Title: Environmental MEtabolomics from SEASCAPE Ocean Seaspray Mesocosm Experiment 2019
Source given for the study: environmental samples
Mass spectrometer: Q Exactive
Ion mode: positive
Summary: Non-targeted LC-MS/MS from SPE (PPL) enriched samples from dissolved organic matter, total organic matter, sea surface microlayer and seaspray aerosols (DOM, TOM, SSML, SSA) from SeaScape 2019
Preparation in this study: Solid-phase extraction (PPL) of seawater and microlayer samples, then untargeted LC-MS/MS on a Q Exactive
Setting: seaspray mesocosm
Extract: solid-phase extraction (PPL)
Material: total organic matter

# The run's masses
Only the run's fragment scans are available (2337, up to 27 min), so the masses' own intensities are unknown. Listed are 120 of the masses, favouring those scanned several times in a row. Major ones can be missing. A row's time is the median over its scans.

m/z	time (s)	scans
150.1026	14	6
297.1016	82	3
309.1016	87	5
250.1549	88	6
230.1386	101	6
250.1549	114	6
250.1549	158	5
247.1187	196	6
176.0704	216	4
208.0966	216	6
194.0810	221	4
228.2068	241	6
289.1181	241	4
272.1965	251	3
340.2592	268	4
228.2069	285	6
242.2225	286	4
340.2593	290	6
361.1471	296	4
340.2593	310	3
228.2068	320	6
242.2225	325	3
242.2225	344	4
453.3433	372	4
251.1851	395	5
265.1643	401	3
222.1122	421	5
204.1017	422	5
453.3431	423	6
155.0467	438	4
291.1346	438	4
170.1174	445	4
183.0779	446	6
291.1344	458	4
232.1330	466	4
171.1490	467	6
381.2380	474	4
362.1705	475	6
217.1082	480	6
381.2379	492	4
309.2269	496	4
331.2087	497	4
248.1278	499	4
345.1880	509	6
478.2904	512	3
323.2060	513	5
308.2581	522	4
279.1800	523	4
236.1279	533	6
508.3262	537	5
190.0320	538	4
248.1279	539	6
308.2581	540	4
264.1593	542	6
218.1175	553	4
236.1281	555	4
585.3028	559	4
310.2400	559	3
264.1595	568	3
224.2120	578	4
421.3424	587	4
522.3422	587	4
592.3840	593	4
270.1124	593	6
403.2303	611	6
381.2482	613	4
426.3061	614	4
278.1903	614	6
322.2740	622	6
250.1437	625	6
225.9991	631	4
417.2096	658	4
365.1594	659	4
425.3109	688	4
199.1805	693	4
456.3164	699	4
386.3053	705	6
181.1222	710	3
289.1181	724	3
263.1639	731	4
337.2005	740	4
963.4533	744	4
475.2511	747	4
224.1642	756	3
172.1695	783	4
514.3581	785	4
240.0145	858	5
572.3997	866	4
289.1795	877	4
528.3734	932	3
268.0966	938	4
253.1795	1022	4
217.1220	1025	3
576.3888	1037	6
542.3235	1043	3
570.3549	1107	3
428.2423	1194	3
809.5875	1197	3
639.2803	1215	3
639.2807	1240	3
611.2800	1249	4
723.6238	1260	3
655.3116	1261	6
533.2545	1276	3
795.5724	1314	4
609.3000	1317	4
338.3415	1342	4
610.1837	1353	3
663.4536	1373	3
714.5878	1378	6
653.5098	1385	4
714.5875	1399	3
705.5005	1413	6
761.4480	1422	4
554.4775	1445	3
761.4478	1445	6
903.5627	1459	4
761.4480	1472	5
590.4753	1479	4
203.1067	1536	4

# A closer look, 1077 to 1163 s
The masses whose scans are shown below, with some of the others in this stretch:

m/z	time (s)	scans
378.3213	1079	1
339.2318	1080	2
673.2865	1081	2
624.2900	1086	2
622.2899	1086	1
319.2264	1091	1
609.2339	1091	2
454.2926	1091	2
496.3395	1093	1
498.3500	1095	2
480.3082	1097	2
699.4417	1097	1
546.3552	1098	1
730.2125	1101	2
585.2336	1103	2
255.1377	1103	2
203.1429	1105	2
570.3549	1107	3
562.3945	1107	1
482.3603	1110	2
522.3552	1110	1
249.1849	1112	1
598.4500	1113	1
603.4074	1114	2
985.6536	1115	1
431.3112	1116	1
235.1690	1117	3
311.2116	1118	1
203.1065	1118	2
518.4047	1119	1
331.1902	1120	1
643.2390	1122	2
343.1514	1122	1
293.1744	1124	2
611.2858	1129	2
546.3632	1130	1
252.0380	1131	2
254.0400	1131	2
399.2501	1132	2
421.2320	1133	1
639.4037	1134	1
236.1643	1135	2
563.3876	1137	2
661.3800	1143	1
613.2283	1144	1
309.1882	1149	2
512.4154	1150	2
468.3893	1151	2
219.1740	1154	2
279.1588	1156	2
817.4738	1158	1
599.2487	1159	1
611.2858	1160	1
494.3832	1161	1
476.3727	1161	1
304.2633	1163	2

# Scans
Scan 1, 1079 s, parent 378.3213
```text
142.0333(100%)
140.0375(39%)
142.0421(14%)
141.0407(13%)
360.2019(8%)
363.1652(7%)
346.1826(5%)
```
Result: Tentative composition C20H44NO5+. This scan alone may not settle the call.

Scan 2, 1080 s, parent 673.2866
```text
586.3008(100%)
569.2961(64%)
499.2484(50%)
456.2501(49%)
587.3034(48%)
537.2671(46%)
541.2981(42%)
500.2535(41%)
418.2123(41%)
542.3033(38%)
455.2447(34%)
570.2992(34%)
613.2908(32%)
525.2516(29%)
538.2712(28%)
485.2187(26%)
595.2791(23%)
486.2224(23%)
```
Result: Tentative composition C36H41N4O9+. This scan alone may not settle the call.

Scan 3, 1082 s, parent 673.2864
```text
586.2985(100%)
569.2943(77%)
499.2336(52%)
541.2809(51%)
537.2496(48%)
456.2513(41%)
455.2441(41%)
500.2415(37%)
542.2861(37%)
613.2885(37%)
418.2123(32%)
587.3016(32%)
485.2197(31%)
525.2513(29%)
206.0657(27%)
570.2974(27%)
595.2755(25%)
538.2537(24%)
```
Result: Ion C36H41N4O9+, likely [M+H]+ of C36H40N4O9; structure open. This scan alone may not settle the call.

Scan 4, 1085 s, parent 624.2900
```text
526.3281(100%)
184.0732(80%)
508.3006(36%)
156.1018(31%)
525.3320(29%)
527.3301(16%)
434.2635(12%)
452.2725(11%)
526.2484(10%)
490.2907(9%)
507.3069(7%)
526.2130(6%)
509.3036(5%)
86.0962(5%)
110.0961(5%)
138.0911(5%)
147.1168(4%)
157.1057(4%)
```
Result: Small ions: 156.1018 C8H14NO2+, 86.0962 C5H12N+.

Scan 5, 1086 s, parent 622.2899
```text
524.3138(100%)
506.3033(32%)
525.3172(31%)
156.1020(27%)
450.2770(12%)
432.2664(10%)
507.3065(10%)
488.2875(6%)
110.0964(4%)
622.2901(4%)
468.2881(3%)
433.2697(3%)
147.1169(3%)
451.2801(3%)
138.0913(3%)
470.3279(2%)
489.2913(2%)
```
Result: Neutral losses: H3PO4 to 524.3138. Small ions: 156.1020 C8H14NO2+. Tentative formulas, best first: C33H46NNaO7P+, score 0.18.

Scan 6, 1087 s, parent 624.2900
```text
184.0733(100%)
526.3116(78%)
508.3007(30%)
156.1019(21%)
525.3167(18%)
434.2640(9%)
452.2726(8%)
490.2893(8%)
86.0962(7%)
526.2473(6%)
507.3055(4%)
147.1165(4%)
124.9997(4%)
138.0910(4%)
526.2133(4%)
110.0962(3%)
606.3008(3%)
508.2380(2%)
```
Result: Neutral losses: H3PO4 to 526.3116. Small ions: 156.1019 C8H14NO2+, 86.0962 C5H12N+.

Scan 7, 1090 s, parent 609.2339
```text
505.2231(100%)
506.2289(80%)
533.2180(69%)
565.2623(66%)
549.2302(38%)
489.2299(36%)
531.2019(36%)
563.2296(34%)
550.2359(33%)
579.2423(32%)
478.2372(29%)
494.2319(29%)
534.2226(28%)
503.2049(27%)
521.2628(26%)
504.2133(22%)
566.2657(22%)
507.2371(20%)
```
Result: Neutral losses: CH2O2 to 563.2296.

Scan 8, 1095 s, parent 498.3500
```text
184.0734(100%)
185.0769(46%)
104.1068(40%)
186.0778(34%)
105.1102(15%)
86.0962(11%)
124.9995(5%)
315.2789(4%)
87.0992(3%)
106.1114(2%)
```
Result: Small ions: 104.1068 C5H14NO+, 86.0962 C5H12N+.

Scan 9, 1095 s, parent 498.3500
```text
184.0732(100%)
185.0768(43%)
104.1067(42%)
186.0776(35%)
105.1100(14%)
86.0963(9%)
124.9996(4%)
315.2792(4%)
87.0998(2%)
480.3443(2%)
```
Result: Small ions: 104.1067 C5H14NO+, 86.0963 C5H12N+.

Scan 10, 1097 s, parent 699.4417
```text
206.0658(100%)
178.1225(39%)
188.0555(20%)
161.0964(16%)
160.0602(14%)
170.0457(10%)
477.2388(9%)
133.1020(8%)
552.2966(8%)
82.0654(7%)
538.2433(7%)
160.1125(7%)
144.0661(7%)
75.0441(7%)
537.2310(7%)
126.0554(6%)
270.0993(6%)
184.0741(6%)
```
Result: Small ions: 160.1125 C11H14N+, 160.0602 C6H10NO4+, 126.0554 C6H8NO2+, 82.0654 C5H8N+, 75.0441 C3H7O2+.

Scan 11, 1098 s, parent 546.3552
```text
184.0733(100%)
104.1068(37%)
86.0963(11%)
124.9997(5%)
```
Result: Fragments: 184.0733 C5H15NO4P+, 124.9997 C2H6O4P+, 104.1068 C5H14NO+, 86.0963 C5H12N+. [M+H]+ of LPC 20:3, C28H52NO7P (rule-based lipid annotation).

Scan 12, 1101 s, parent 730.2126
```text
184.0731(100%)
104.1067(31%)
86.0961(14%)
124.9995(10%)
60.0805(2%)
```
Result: Small ions: 104.1067 C5H14NO+, 86.0961 C5H12N+. Tentative formulas, best first: C36H37NNaO14+, score 0.09.

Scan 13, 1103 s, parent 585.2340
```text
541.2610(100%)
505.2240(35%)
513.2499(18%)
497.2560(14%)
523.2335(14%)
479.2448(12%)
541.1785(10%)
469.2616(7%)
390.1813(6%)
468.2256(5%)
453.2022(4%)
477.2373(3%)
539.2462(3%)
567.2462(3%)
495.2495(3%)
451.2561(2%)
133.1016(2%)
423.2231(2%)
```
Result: Tentative composition C32H33N4O7+. This scan alone may not settle the call. Some main peaks are unassigned, so the spectrum may be mixed.

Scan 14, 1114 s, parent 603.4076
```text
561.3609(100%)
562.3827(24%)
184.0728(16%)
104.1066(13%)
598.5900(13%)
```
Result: Neutral losses: C3H6 to 561.3609. Small ions: 104.1066 C5H14NO+.

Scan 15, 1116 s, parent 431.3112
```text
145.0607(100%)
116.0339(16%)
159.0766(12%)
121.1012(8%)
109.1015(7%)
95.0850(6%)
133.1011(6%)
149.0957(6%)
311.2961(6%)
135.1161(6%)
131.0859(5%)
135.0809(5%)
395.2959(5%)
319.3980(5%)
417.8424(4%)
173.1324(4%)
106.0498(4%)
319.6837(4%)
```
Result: Tentative formulas, best first: C22H43N2O6+, score 0.79. Top candidate: [M+H]+ of C22H42N2O6. Under C22H43N2O6+: fragments: 145.0607 C5H9N2O3+, 116.0339 C4H6NO3+.

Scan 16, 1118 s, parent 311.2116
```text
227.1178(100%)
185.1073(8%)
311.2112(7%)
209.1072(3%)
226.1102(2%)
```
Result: Fragment formulas: 227.1178 C14H15N2O+, 185.1073 C12H13N2+. Composition C20H27N2O+; not identified further.

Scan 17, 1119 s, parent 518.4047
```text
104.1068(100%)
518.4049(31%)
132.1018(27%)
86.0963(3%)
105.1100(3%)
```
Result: Fragment formulas: 132.1018 C6H14NO2+, 104.1068 C5H14NO+. Composition C28H56NO7+; not identified further.

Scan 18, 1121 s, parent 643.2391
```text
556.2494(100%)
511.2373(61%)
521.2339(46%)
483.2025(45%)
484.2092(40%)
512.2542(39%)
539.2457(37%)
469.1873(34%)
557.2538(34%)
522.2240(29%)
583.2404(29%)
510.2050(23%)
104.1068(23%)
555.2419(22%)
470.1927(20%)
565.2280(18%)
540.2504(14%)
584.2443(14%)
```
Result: Tentative composition C34H35N4O9+. This scan alone may not settle the call.

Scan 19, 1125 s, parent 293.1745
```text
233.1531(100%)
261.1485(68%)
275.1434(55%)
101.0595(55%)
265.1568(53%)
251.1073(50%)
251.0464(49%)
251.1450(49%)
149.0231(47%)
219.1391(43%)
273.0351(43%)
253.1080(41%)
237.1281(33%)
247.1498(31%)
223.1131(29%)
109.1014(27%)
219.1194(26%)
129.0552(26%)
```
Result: Neutral losses: CH4O to 261.1485, C2H4O2 to 233.1531. Peaks explained: 261.1485 C16H21O3+, 233.1531 C15H21O2+, 101.0595 C5H9O2+. Composition C17H25O4+; not identified further.

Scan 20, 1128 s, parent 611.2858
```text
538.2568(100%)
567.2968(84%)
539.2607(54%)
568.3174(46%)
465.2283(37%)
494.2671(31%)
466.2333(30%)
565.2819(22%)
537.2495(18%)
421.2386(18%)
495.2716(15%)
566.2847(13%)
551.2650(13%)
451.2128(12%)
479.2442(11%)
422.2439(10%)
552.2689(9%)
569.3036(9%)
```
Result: Neutral losses: CO2 to 567.2968, CH2O2 to 565.2819, C2H4O2 to 551.2650, C6H10O4 to 465.2283. Fragment formulas: 567.2968 C34H39N4O4+, 565.2819 C34H37N4O4+, 551.2650 C33H35N4O4+, 537.2495 C32H33N4O4+, 466.2333 C26H32N3O5+, 421.2386 C28H29N4+. Ion C35H39N4O6+, likely [M+H]+ of C35H38N4O6; structure open.

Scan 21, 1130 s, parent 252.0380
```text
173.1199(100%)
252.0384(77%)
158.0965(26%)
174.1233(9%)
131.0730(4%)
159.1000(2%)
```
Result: Ion C12H15BrN+, likely [M+H]+ of C12H14BrN; structure open.
Possible structures for C12H14BrN [M+H]+ (probability): 6-bromo-2,2,4-trimethyl-1H-quinoline, CC1=CC(C)(C)Nc2ccc(Br)cc21 (0.28) | 7-bromo-2,2,4-trimethyl-1H-quinoline, CC1=CC(C)(C)Nc2cc(Br)ccc21 (0.10) | 8-bromo-2,2,4-trimethyl-1H-quinoline, CC1=CC(C)(C)Nc2c(Br)cccc21 (0.06) | none of these (0.56)

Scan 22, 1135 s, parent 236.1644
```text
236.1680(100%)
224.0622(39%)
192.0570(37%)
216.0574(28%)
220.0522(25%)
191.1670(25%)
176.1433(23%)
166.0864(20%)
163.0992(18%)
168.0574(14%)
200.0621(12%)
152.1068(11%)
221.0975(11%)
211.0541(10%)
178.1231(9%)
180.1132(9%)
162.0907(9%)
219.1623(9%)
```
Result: Neutral losses: C2H4O2 to 176.1433. Composition C14H22NO2+; not identified further. This scan alone may not settle the call.

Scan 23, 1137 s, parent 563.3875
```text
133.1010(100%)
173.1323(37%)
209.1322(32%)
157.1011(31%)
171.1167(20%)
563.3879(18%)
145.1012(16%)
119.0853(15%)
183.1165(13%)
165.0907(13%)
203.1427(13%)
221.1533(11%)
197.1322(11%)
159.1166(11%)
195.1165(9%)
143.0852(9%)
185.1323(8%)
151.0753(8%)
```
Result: Ion C40H51O2+, likely [M+H]+ of C40H50O2; structure open. Class: Prenol lipids.

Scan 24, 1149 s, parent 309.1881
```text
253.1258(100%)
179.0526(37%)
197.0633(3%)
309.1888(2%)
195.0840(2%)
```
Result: Neutral losses: C4H8 to 253.1258. Fragment formulas: 253.1258 C14H21O2S+, 179.0526 C10H11OS+. Tentative composition C18H29O2S+.

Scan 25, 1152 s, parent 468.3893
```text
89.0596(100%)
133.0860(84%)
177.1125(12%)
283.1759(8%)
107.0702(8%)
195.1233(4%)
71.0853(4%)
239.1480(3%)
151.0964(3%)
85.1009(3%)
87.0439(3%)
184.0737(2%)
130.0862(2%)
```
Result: Assigned ions: 283.1759 C12H27O7+, 107.0702 C4H11O3+. Ion C24H54NO7+, likely [M+NH4]+ of C24H50O7; structure open.
Possible structures for C24H50O7 [M+NH4]+ (probability): Hexaethylene glycol monododecyl ether, CCCCCCCCCCCCOCCOCCOCCOCCOCCOCCO (0.38) | CCCCCCCCCCC(C)OCCOCCOCCOCCOCCOCCO (in silico) (0.05) | none of these (0.57)

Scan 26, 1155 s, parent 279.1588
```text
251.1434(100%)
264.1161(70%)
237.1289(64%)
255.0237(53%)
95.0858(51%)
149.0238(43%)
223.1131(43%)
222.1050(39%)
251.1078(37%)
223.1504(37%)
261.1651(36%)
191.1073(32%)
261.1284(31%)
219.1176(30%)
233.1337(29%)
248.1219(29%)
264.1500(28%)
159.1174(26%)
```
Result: Fragments: 149.0238 C8H5O3+, 95.0858 C7H11+. Ion C16H23O4+, likely [M+H]+ of C16H22O4; structure open.

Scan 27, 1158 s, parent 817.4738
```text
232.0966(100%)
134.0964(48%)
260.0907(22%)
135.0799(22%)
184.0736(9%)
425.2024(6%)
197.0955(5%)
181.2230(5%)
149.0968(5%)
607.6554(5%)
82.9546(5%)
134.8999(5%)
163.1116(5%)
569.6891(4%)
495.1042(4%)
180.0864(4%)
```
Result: Small ions: 135.0799 C9H11O+, 134.0964 C9H12N+.

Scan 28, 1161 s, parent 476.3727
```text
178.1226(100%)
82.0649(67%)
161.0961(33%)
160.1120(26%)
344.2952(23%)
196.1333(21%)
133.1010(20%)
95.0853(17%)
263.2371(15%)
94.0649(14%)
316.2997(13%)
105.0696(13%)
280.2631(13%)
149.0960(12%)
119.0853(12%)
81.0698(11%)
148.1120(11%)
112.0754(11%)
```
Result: Tentative composition C29H50NO4+.

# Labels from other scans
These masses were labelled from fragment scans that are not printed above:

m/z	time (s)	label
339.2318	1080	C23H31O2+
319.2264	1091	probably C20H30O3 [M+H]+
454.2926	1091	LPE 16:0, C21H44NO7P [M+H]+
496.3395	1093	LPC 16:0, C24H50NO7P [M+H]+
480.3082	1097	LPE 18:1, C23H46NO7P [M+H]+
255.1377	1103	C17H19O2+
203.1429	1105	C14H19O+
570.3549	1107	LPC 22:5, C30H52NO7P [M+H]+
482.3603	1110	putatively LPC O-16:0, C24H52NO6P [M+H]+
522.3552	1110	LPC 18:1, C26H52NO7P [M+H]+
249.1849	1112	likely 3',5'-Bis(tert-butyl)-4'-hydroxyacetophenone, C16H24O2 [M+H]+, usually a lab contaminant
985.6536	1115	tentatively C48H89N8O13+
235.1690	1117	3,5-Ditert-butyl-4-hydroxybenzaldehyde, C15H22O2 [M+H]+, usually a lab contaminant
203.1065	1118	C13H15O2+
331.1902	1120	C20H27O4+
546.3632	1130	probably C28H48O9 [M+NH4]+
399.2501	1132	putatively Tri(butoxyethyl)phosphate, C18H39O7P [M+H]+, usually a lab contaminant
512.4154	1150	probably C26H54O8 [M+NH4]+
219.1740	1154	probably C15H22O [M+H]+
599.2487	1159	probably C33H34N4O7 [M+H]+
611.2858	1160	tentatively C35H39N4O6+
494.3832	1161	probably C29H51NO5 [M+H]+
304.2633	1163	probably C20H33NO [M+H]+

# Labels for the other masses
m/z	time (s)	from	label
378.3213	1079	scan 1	tentatively C20H44NO5+
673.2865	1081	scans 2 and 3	probably C36H40N4O9 [M+H]+
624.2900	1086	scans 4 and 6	unlabelled
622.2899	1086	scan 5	unlabelled
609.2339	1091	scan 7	unlabelled
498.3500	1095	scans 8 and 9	unlabelled
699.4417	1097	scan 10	unlabelled
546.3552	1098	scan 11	LPC 20:3, C28H52NO7P [M+H]+
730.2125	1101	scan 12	unlabelled
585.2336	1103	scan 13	tentatively C32H33N4O7+ (the spectrum may be mixed)
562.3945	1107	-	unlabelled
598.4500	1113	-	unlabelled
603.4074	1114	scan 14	unlabelled
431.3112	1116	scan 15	unlabelled
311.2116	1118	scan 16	C20H27N2O+
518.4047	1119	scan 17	C28H56NO7+
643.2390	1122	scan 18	tentatively C34H35N4O9+
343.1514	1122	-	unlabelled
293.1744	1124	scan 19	probably C17H25O4+
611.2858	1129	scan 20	probably C35H38N4O6 [M+H]+
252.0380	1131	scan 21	probably C12H14BrN [M+H]+
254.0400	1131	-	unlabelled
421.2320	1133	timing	probably [M+Na]+ of the molecule that gives 399.2501 (putatively Tri(butoxyethyl)phosphate), usually a lab contaminant
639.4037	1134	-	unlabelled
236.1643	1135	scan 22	probably C14H22NO2+
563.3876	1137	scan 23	probably C40H50O2 [M+H]+
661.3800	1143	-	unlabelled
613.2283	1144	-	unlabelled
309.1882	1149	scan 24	tentatively C18H29O2S+
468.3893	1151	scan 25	probably C24H50O7 [M+NH4]+
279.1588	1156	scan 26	probably C16H22O4 [M+H]+
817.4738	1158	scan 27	unlabelled
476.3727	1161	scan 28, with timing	probably [M+H-H2O]+ of the molecule that gives 494.3832 (C29H51NO5)

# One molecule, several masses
- At 1132 s, 2 masses probably come from one molecule, putatively Tri(butoxyethyl)phosphate (C18H39O7P), usually a lab contaminant: 399.2501 [M+H]+ and 421.2320 [M+Na]+.
- At 1161 s, 2 masses probably come from one molecule, C29H51NO5: 494.3832 [M+H]+ and 476.3727 [M+H-H2O]+.